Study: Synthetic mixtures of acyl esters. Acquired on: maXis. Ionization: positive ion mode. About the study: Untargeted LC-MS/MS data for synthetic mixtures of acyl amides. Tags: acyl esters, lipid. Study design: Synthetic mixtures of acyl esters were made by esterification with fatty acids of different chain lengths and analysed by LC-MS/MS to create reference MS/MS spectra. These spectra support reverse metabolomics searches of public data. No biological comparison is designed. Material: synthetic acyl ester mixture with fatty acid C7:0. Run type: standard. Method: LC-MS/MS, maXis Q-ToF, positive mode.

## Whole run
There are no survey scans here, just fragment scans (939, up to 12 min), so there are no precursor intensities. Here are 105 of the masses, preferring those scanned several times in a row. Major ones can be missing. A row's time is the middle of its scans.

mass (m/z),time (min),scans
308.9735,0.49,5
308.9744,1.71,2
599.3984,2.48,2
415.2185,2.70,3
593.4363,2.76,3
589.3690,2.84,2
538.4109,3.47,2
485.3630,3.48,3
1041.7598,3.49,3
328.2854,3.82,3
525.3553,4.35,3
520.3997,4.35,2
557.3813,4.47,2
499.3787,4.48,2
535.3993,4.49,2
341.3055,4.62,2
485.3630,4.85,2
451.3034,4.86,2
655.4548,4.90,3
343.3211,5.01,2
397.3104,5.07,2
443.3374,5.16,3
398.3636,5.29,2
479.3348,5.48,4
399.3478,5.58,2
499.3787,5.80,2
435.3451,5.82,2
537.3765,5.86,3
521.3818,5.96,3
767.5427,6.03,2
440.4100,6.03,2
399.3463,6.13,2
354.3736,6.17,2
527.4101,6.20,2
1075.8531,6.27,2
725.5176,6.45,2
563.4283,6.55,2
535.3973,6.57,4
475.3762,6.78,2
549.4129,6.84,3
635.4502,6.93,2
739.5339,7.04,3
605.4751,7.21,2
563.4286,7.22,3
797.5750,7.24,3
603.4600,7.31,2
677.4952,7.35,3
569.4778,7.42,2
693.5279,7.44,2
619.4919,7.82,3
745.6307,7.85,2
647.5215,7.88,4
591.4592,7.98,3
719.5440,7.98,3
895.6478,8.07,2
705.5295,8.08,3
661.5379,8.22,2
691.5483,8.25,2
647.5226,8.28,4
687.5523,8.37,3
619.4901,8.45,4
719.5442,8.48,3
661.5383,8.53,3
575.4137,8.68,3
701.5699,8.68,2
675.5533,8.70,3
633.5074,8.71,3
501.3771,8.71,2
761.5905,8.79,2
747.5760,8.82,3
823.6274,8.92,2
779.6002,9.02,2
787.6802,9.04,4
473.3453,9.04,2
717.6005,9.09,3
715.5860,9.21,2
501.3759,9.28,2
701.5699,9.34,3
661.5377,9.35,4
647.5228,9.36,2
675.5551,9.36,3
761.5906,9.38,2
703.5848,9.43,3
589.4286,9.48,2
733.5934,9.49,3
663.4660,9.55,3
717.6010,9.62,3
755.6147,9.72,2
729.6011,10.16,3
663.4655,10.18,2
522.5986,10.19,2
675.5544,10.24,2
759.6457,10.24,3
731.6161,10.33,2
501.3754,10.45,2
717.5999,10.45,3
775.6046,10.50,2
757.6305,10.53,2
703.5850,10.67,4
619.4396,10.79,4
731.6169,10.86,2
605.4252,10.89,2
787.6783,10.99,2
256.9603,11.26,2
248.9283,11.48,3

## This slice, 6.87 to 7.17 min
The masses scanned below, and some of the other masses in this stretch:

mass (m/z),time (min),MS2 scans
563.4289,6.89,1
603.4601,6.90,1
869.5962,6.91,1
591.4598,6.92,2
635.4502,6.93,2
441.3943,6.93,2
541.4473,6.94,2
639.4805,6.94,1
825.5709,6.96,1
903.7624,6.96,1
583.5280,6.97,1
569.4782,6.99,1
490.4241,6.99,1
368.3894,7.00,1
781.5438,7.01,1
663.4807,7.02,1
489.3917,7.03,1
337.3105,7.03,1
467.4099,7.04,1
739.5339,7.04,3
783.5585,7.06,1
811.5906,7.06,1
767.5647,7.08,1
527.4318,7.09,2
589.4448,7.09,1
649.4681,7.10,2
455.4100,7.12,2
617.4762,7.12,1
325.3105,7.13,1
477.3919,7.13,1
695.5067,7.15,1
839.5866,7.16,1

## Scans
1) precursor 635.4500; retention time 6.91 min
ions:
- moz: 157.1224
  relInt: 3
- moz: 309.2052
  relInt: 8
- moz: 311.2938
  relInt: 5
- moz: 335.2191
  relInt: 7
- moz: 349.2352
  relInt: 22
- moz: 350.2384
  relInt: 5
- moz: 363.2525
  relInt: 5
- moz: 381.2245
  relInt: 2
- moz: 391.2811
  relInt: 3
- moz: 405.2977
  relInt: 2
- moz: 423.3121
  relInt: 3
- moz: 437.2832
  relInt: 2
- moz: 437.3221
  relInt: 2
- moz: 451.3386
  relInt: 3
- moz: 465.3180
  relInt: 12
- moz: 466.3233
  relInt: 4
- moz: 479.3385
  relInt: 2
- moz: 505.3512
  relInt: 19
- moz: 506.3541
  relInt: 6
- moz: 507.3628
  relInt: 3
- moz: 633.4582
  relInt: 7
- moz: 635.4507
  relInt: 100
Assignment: Likely formula C35H64O8 ([M+Na]+, ion C35H64NaO8+). (p = 0.89).
Peak assignments:
  157.1224 = C9H17O2+
  311.2938 = C20H39O2+
  335.2191 = C18H32NaO4+
  349.2352 = C19H34NaO4+
  381.2245 = C19H34NaO6+
  391.2811 = C22H40NaO4+
  405.2977 = C23H42NaO4+
  423.3121 = C25H43O5+
  451.3386 = C25H48NaO5+
  465.3180 = C25H46NaO6+
  479.3385 = C28H47O6+
  505.3512 = C28H50NaO6+
  635.4507 = C35H64NaO8+ precursor

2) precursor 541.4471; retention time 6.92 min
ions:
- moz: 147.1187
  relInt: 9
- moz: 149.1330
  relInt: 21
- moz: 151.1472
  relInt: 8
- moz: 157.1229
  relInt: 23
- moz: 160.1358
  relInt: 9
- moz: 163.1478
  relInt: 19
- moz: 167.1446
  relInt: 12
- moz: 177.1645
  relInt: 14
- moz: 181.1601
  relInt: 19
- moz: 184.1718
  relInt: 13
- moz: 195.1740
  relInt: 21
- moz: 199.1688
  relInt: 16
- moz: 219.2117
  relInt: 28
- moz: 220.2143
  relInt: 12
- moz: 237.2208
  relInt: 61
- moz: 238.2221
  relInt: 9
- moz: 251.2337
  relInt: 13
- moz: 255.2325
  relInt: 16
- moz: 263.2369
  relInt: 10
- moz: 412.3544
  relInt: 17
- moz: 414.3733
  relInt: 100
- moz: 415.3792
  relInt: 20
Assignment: Best ion formula, uncertain: C32H61O6+. (p = 0.83).
Candidates for C32H60O6 [M+H]+, with the chance of each:
  2-(8-carboxyoctanoyloxy)tricosanoic acid, CCCCCCCCCCCCCCCCCCCCCC(OC(=O)CCCCCCCC(=O)O)C(=O)O 0.18
  12-(1-octadecanoyloxyethoxy)-12-oxododecanoic acid, CCCCCCCCCCCCCCCCCC(=O)OC(C)OC(=O)CCCCCCCCCCC(=O)O 0.04
  none of these 0.78
Peak assignments:
  149.1330 = C11H17+
  157.1229 = C9H17O2+
  163.1478 = C12H19+
  177.1645 = C13H21+
  195.1740 = C13H23O+
  199.1688 = C12H23O2+
  219.2117 = C16H27+
  237.2208 = C16H29O+
  255.2325 = C16H31O2+
  263.2369 = C18H31O+

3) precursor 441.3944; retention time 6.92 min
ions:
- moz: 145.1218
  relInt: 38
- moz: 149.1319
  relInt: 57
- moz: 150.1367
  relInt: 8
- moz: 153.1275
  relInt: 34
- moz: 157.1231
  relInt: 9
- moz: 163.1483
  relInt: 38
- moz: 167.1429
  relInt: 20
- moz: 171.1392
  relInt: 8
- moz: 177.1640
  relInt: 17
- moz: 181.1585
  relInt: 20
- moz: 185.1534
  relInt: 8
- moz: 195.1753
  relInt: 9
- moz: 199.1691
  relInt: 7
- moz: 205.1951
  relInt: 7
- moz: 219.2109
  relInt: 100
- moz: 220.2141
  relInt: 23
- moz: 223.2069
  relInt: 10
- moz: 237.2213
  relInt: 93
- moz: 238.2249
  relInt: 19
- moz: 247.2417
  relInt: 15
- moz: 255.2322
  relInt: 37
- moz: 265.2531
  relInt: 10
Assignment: [M+H]+ of C27H52O4; a weak lead is 9-octadecan-9-yloxy-9-oxononanoic acid, CCCCCCCCCC(CCCCCCCC)OC(=O)CCCCCCCC(=O)O or something close to it. (p = 0.52).
Peak assignments:
  145.1218 = C8H17O2+
  149.1319 = C11H17+
  153.1275 = C10H17O+
  157.1231 = C9H17O2+
  163.1483 = C12H19+
  167.1429 = C11H19O+
  177.1640 = C13H21+
  181.1585 = C12H21O+
  185.1534 = C11H21O2+
  195.1753 = C13H23O+
  199.1691 = C12H23O2+
  205.1951 = C15H25+
  219.2109 = C16H27+
  223.2069 = C15H27O+
  237.2213 = C16H29O+
  255.2322 = C16H31O2+
  265.2531 = C18H33O+

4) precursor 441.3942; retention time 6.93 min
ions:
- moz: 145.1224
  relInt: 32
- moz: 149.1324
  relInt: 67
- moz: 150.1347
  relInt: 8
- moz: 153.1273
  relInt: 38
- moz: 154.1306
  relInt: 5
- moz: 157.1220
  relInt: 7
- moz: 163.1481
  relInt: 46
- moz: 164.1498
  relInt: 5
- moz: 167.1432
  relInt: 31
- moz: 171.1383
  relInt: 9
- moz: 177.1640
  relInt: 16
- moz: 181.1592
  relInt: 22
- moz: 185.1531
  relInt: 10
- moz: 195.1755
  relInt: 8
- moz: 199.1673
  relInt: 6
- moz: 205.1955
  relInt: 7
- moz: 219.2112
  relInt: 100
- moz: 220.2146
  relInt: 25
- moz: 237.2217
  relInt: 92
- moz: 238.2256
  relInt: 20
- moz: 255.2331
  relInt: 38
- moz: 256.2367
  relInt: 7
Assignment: [M+H]+ of C27H52O4; a weak lead is 9-octadecan-9-yloxy-9-oxononanoic acid, CCCCCCCCCC(CCCCCCCC)OC(=O)CCCCCCCC(=O)O or something close to it. (p = 0.52).
Peak assignments:
  145.1224 = C8H17O2+
  149.1324 = C11H17+
  153.1273 = C10H17O+
  157.1220 = C9H17O2+
  163.1481 = C12H19+
  167.1432 = C11H19O+
  171.1383 = C10H19O2+
  177.1640 = C13H21+
  181.1592 = C12H21O+
  185.1531 = C11H21O2+
  195.1755 = C13H23O+
  205.1955 = C15H25+
  219.2112 = C16H27+
  237.2217 = C16H29O+
  255.2331 = C16H31O2+

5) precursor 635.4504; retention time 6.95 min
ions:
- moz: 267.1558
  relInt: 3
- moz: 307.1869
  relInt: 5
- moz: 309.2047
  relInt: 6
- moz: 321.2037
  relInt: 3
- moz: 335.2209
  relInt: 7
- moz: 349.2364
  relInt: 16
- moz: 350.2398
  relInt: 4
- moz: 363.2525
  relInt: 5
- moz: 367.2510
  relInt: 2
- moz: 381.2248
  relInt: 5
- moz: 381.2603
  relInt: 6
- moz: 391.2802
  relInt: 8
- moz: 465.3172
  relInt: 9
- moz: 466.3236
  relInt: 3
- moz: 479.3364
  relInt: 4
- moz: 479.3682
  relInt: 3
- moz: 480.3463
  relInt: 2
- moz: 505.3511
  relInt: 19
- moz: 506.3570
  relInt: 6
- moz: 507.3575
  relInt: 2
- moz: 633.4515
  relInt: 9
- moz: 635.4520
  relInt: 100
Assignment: Likely formula C35H64O8 ([M+Na]+, ion C35H64NaO8+). (p = 0.88).
Peak assignments:
  267.1558 = C13H24NaO4+
  307.1869 = C16H28NaO4+
  309.2047 = C16H30NaO4+
  321.2037 = C17H30NaO4+
  381.2248 = C19H34NaO6+
  381.2603 = C20H38NaO5+
  465.3172 = C25H46NaO6+
  480.3463 = C28H48O6+•
  505.3511 = C28H50NaO6+
  635.4520 = C35H64NaO8+ precursor

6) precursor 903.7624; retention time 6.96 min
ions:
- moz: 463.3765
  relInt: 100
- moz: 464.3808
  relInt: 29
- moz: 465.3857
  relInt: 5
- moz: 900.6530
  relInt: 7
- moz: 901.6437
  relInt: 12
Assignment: Comes out with scan 3, and the two masses fit one molecule, C27H52O4, as [M+H]+ there and [2M+Na]+ here. [2M+Na]+ of C27H52O4; a weak lead is 9-octadecan-9-yloxy-9-oxononanoic acid, CCCCCCCCCC(CCCCCCCC)OC(=O)CCCCCCCC(=O)O or something close to it. This ion alone may not settle the call. (p = 0.51)

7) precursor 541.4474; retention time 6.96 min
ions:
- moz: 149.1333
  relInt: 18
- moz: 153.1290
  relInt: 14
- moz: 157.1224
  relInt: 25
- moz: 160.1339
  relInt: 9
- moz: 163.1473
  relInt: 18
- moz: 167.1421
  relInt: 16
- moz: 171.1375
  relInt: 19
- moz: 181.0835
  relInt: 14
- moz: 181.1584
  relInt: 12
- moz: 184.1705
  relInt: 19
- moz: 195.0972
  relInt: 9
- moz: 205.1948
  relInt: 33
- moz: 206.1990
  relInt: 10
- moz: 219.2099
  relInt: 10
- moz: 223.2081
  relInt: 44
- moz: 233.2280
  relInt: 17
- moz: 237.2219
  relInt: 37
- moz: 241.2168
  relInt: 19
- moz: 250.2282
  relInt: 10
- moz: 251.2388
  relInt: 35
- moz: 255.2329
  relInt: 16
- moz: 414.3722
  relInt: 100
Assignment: Best ion formula, uncertain: C32H61O6+. (p = 0.66).
Candidates for C32H60O6 [M+H]+, with the chance of each:
  2-(8-carboxyoctanoyloxy)tricosanoic acid, CCCCCCCCCCCCCCCCCCCCCC(OC(=O)CCCCCCCC(=O)O)C(=O)O 0.14
  12-(1-octadecanoyloxyethoxy)-12-oxododecanoic acid, CCCCCCCCCCCCCCCCCC(=O)OC(C)OC(=O)CCCCCCCCCCC(=O)O 0.05
  none of these 0.81
Peak assignments:
  149.1333 = C11H17+
  157.1224 = C9H17O2+
  171.1375 = C10H19O2+
  181.1584 = C12H21O+
  205.1948 = C15H25+
  237.2219 = C16H29O+
  241.2168 = C15H29O2+
  255.2329 = C16H31O2+

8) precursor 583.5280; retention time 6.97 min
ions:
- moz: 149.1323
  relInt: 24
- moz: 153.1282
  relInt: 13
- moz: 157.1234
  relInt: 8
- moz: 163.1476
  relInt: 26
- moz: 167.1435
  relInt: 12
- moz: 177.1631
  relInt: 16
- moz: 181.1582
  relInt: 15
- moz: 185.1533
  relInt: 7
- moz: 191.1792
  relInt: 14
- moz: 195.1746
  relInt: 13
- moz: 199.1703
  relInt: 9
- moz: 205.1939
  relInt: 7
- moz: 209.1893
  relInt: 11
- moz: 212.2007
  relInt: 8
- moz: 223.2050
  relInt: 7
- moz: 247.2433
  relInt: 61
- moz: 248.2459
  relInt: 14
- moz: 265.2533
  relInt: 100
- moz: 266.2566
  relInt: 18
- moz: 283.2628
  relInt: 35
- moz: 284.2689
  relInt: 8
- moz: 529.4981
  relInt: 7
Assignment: [M+H]+ of C36H70O5; a weak lead is 12-(12-hydroxyoctadecanoyloxy)octadecanoic acid, CCCCCCC(O)CCCCCCCCCCC(=O)OC(CCCCCC)CCCCCCCCCCC(=O)O or something close to it. (p = 0.52).
Candidates for C36H70O5 [M+H]+, with the chance of each:
  12-(12-hydroxyoctadecanoyloxy)octadecanoic acid, CCCCCCC(O)CCCCCCCCCCC(=O)OC(CCCCCC)CCCCCCCCCCC(=O)O 0.23
  12-(7-hydroxyoctadecanoyloxy)octadecanoic acid, CCCCCCCCCCCC(O)CCCCCC(=O)OC(CCCCCC)CCCCCCCCCCC(=O)O 0.08
  2-(12-hydroxyoctadecanoyloxy)octadecanoic acid, CCCCCCCCCCCCCCCCC(OC(=O)CCCCCCCCCCC(O)CCCCCC)C(=O)O 0.08
  2-(18-hydroxyoctadecanoyloxy)octadecanoic acid, CCCCCCCCCCCCCCCCC(OC(=O)CCCCCCCCCCCCCCCCCO)C(=O)O 0.04
  none of these 0.57
Peak assignments:
  149.1323 = C11H17+
  153.1282 = C10H17O+
  157.1234 = C9H17O2+
  163.1476 = C12H19+
  167.1435 = C11H19O+
  177.1631 = C13H21+
  181.1582 = C12H21O+
  185.1533 = C11H21O2+
  191.1792 = C14H23+
  195.1746 = C13H23O+
  199.1703 = C12H23O2+
  209.1893 = C14H25O+
  223.2050 = C15H27O+
  247.2433 = C18H31+
  265.2533 = C18H33O+
  283.2628 = C18H35O2+
  529.4981 = C36H65O2+

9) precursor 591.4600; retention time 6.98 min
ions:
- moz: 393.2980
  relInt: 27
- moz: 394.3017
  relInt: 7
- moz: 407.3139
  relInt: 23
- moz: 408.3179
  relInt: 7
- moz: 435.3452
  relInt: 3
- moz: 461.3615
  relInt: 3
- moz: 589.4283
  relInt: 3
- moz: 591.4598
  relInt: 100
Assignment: Best ion formula, uncertain: C34H64NaO6+. (p = 0.57).
Peak assignments:
  393.2980 = C22H42NaO4+
  407.3139 = C23H44NaO4+
  435.3452 = C25H48NaO4+
  461.3615 = C27H50NaO4+
  591.4598 = C34H64NaO6+ precursor

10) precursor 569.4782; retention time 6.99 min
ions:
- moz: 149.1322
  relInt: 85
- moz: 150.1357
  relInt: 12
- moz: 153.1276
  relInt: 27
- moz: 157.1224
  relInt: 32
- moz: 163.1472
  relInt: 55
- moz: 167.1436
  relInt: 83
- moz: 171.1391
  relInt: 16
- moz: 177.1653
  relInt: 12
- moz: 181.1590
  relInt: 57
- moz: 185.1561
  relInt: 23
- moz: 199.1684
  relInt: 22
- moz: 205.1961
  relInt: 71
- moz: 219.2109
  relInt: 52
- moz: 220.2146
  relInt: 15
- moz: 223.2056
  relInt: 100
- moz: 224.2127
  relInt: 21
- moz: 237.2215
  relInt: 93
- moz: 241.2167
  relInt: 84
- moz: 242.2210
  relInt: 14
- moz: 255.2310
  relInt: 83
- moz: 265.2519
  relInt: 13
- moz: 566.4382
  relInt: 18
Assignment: Likely formula C34H64O6 ([M+H]+, ion C34H65O6+). (p = 0.77). Likely class: Fatty Acyls.
Peak assignments:
  149.1322 = C11H17+
  153.1276 = C10H17O+
  157.1224 = C9H17O2+
  167.1436 = C11H19O+
  171.1391 = C10H19O2+
  181.1590 = C12H21O+
  205.1961 = C15H25+
  219.2109 = C16H27+
  223.2056 = C15H27O+
  237.2215 = C16H29O+
  241.2167 = C15H29O2+
  255.2310 = C16H31O2+
  265.2519 = C18H33O+

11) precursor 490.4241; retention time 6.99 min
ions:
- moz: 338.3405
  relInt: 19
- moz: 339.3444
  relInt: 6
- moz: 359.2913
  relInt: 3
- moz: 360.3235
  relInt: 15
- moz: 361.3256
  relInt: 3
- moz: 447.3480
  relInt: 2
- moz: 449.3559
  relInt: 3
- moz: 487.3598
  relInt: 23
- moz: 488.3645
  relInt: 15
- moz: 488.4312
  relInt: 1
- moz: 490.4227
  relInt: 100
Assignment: Composition C29H57NNaO3+; not identified further. This ion alone may not settle the call.

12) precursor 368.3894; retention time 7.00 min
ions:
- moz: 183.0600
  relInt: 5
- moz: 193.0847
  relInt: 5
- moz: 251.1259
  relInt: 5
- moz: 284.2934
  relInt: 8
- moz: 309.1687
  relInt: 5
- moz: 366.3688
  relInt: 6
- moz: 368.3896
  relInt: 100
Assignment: Composition C24H50NO+; not identified further. This scan alone may not settle the call.

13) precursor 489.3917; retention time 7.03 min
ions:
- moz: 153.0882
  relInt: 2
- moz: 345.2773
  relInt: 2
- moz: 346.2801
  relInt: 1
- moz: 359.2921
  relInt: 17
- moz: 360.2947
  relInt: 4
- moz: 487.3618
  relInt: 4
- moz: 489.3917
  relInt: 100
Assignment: Likely formula C29H54O4 ([M+Na]+, ion C29H54NaO4+). This ion alone may not settle the call. (p = 0.93).
Peak assignments:
  153.0882 = C7H14NaO2+
  345.2773 = C21H38NaO2+
  359.2921 = C22H40NaO2+
  489.3917 = C29H54NaO4+ precursor

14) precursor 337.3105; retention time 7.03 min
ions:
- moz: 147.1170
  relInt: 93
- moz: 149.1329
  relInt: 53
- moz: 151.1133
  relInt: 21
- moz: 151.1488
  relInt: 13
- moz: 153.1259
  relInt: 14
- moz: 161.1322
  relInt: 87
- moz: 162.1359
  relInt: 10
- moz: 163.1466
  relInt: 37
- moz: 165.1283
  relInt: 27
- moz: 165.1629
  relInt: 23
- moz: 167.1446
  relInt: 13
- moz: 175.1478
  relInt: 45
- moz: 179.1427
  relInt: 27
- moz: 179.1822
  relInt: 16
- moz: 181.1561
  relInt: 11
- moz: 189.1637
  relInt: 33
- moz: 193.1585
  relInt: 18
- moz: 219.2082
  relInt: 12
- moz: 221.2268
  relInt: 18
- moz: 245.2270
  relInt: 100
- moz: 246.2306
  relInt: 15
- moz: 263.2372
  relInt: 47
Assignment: Likely formula C22H40O2 ([M+H]+, ion C22H41O2+). (p = 0.97).
Peak assignments:
  147.1170 = C11H15+
  149.1329 = C11H17+
  151.1488 = C11H19+
  161.1322 = C12H17+
  165.1283 = C11H17O+
  175.1478 = C13H19+
  179.1427 = C12H19O+
  193.1585 = C13H21O+
  221.2268 = C16H29+
  263.2372 = C18H31O+

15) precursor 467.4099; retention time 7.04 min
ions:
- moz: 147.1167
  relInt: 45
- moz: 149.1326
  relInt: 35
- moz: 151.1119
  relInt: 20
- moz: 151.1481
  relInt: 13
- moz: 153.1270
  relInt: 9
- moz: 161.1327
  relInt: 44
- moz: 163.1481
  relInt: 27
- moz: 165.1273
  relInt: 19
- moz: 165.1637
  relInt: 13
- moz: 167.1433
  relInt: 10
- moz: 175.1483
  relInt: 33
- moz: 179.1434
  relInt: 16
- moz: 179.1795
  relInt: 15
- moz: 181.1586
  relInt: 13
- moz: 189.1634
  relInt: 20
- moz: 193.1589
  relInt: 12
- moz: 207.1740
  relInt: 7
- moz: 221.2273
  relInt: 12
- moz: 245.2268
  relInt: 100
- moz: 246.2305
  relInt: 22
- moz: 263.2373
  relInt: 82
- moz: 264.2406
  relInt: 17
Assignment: Elutes with scan 13, and the two masses fit one molecule, C29H54O4, as [M+Na]+ there and [M+H]+ here. So this ion is probably C29H55O4+.
Candidates for C29H54O4 [M+H]+, with the chance of each:
  CCCCCCCCCCC(=O)OC(CC=CCCCCCCCC(=O)O)CCCCCC 0.17
  CCCCCCCCC=CCCCCCC(CC(=O)O)OC(=O)CCCCCCCCCC (in silico) 0.03
  none of these 0.80
Peak assignments:
  147.1167 = C11H15+
  149.1326 = C11H17+
  151.1119 = C10H15O+
  151.1481 = C11H19+
  153.1270 = C10H17O+
  161.1327 = C12H17+
  163.1481 = C12H19+
  165.1273 = C11H17O+
  165.1637 = C12H21+
  167.1433 = C11H19O+
  175.1483 = C13H19+
  179.1434 = C12H19O+
  179.1795 = C13H23+
  181.1586 = C12H21O+
  189.1634 = C14H21+
  193.1589 = C13H21O+
  207.1740 = C14H23O+
  221.2273 = C16H29+
  245.2268 = C18H29+
  263.2373 = C18H31O+

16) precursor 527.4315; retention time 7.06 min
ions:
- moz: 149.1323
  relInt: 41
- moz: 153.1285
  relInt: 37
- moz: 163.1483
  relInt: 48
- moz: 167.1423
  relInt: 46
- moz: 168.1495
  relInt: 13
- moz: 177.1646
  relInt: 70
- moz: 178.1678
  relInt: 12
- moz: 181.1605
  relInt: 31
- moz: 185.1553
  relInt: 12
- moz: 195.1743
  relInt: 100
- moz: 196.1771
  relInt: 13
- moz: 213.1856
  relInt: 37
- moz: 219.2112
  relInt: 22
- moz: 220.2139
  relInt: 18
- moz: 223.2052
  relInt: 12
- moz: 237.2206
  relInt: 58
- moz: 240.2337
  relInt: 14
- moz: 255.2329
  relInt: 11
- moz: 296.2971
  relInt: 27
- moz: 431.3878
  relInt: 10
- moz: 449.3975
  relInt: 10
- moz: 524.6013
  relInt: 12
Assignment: Best ion formula, uncertain: C31H59O6+. (p = 0.89).
Peak assignments:
  149.1323 = C11H17+
  153.1285 = C10H17O+
  163.1483 = C12H19+
  167.1423 = C11H19O+
  177.1646 = C13H21+
  195.1743 = C13H23O+
  213.1856 = C13H25O2+
  219.2112 = C16H27+
  223.2052 = C15H27O+
  237.2206 = C16H29O+
  255.2329 = C16H31O2+
  431.3878 = C29H51O2+
  449.3975 = C29H53O3+

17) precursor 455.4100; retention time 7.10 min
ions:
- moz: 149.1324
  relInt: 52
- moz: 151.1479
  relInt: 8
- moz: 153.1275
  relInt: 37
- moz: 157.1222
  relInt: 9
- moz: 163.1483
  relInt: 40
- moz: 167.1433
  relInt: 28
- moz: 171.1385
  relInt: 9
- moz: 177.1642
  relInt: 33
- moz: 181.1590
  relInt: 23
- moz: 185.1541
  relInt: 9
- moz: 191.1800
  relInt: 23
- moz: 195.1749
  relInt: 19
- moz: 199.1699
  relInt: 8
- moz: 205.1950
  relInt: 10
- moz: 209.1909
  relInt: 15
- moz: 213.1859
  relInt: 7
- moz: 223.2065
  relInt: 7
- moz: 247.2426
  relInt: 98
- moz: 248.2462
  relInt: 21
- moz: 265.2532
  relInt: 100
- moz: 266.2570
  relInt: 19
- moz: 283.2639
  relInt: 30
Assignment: Likely formula C28H54O4 ([M+H]+, ion C28H55O4+). (p = 1.00).
Candidates for C28H54O4 [M+H]+, with the chance of each:
  2-hexanoyloxydocosanoic acid, CCCCCCCCCCCCCCCCCCCCC(OC(=O)CCCCC)C(=O)O 0.13
  2-tetradecanoyloxytetradecanoic acid, CCCCCCCCCCCCCC(=O)OC(CCCCCCCCCCCC)C(=O)O 0.03
  none of these 0.84
Peak assignments:
  149.1324 = C11H17+
  151.1479 = C11H19+
  153.1275 = C10H17O+
  157.1222 = C9H17O2+
  163.1483 = C12H19+
  167.1433 = C11H19O+
  171.1385 = C10H19O2+
  177.1642 = C13H21+
  181.1590 = C12H21O+
  185.1541 = C11H21O2+
  191.1800 = C14H23+
  195.1749 = C13H23O+
  199.1699 = C12H23O2+
  205.1950 = C15H25+
  209.1909 = C14H25O+
  213.1859 = C13H25O2+
  223.2065 = C15H27O+
  247.2426 = C18H31+
  265.2532 = C18H33O+
  283.2639 = C18H35O2+

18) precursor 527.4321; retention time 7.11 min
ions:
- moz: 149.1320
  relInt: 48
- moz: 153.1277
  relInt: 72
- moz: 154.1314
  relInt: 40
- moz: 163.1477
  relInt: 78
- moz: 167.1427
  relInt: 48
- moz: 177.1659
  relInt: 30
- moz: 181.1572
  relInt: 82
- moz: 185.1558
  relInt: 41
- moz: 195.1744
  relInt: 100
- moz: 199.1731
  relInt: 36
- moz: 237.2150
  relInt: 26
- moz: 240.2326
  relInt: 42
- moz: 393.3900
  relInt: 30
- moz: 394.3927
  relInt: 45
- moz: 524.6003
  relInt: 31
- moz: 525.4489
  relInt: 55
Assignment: Best ion formula, uncertain: C31H59O6+.

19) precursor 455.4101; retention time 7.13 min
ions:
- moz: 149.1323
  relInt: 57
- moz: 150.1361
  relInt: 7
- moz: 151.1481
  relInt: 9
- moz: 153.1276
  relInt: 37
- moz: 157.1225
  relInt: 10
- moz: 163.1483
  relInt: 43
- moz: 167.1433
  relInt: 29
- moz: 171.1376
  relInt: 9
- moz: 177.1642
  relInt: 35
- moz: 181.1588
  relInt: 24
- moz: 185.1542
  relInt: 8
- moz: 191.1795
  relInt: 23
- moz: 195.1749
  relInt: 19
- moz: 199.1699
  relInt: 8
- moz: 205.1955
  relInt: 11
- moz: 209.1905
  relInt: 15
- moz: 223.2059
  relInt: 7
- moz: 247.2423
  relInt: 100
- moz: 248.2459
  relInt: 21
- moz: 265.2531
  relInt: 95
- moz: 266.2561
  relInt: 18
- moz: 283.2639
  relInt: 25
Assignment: Likely formula C28H54O4 ([M+H]+, ion C28H55O4+). (p = 1.00).
Candidates for C28H54O4 [M+H]+, with the chance of each:
  2-hexanoyloxydocosanoic acid, CCCCCCCCCCCCCCCCCCCCC(OC(=O)CCCCC)C(=O)O 0.13
  2-tetradecanoyloxytetradecanoic acid, CCCCCCCCCCCCCC(=O)OC(CCCCCCCCCCCC)C(=O)O 0.03
  none of these 0.84
Peak assignments:
  149.1323 = C11H17+
  151.1481 = C11H19+
  153.1276 = C10H17O+
  157.1225 = C9H17O2+
  163.1483 = C12H19+
  167.1433 = C11H19O+
  171.1376 = C10H19O2+
  177.1642 = C13H21+
  181.1588 = C12H21O+
  185.1542 = C11H21O2+
  191.1795 = C14H23+
  195.1749 = C13H23O+
  199.1699 = C12H23O2+
  205.1955 = C15H25+
  209.1905 = C14H25O+
  223.2059 = C15H27O+
  247.2423 = C18H31+
  265.2531 = C18H33O+
  283.2639 = C18H35O2+

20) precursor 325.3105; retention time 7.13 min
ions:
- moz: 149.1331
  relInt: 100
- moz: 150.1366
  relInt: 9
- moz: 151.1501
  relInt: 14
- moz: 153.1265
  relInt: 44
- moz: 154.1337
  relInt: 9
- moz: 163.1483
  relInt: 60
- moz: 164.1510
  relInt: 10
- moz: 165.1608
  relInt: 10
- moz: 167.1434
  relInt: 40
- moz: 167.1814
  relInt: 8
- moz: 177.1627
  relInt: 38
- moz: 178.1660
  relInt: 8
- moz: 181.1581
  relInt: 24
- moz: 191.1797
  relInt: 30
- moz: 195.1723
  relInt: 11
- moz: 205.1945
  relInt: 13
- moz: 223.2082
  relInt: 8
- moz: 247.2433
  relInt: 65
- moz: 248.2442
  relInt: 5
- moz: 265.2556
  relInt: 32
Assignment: Candidate ion formulas, none certain: C21H41O2+, score 0.64. Top candidate: [M+H]+ of C21H40O2. If C21H41O2+: assigned ions: 247.2433 C18H31+, 181.1581 C12H21O+, 167.1434 C11H19O+, 163.1483 C12H19+, 149.1331 C11H17+.

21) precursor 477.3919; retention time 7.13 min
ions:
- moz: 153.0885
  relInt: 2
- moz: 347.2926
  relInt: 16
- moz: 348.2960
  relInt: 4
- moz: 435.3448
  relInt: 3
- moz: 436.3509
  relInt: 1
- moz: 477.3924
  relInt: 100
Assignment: Elutes with scan 17, and together they fit one molecule, C28H54O4, as [M+H]+ there and [M+Na]+ here. So this ion is probably C28H54NaO4+.
Candidates for C28H54O4 [M+Na]+, with the chance of each:
  9-heptanoyloxyhenicosanoic acid, CCCCCCCCCCCCC(CCCCCCCC(=O)O)OC(=O)CCCCCC 0.39
  CCCCCCCCCCCCCCCCCCCC(OC(=O)CCCCCC)C(=O)O (in silico) 0.03
  none of these 0.58
Peak assignments:
  153.0885 = C7H14NaO2+
  347.2926 = C21H40NaO2+
  435.3448 = C25H48NaO4+
  477.3924 = C28H54NaO4+ precursor

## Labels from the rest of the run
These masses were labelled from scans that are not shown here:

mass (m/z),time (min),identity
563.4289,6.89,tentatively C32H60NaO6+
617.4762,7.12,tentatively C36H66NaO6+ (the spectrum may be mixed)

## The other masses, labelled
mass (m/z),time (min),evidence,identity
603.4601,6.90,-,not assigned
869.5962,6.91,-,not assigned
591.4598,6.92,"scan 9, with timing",probably [M+Na]+ of the molecule that gives 569.4782 (C34H64O6)
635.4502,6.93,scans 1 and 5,probably C35H64O8 [M+Na]+
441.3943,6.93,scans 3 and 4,"tentatively 9-octadecan-9-yloxy-9-oxononanoic acid or an isomer, C27H52O4 [M+H]+"
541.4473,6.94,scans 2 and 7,tentatively C32H61O6+
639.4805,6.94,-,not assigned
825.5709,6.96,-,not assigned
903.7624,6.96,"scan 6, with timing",probably [2M+Na]+ of the molecule that gives 441.3943 (tentatively 9-octadecan-9-yloxy-9-oxononanoic acid or an isomer)
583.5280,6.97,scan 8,"tentatively 12-(12-hydroxyoctadecanoyloxy)octadecanoic acid or an isomer, C36H70O5 [M+H]+, usually a lab contaminant"
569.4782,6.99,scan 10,probably C34H64O6 [M+H]+
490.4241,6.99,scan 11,probably C29H57NNaO3+
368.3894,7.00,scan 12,probably C24H50NO+
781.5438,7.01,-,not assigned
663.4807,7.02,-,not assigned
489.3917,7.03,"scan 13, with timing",probably [M+Na]+ of the molecule that gives 467.4099 (C29H54O4)
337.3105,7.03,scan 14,probably C22H40O2 [M+H]+
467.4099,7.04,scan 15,probably C29H54O4 [M+H]+
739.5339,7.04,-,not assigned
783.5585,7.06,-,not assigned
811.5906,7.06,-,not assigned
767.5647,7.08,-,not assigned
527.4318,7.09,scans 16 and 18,tentatively C31H59O6+
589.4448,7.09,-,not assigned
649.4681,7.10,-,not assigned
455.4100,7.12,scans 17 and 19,probably C28H54O4 [M+H]+
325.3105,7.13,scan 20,not assigned
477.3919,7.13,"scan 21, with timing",probably [M+Na]+ of the molecule that gives 455.4100 (C28H54O4)
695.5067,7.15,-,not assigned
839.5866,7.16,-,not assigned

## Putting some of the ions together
- At 6.93 min, 2 masses probably come from one molecule, tentatively 9-octadecan-9-yloxy-9-oxononanoic acid or an isomer (C27H52O4): 441.3943 [M+H]+ and 903.7624 [2M+Na]+.
- At 6.99 min, 2 masses probably come from one molecule, C34H64O6: 569.4782 [M+H]+ and 591.4598 [M+Na]+.
- At 7.04 min, 2 masses probably come from one molecule, C29H54O4: 467.4099 [M+H]+ and 489.3917 [M+Na]+.
- At 7.12 min, 2 masses probably come from one molecule, C28H54O4: 455.4100 [M+H]+ and 477.3919 [M+Na]+.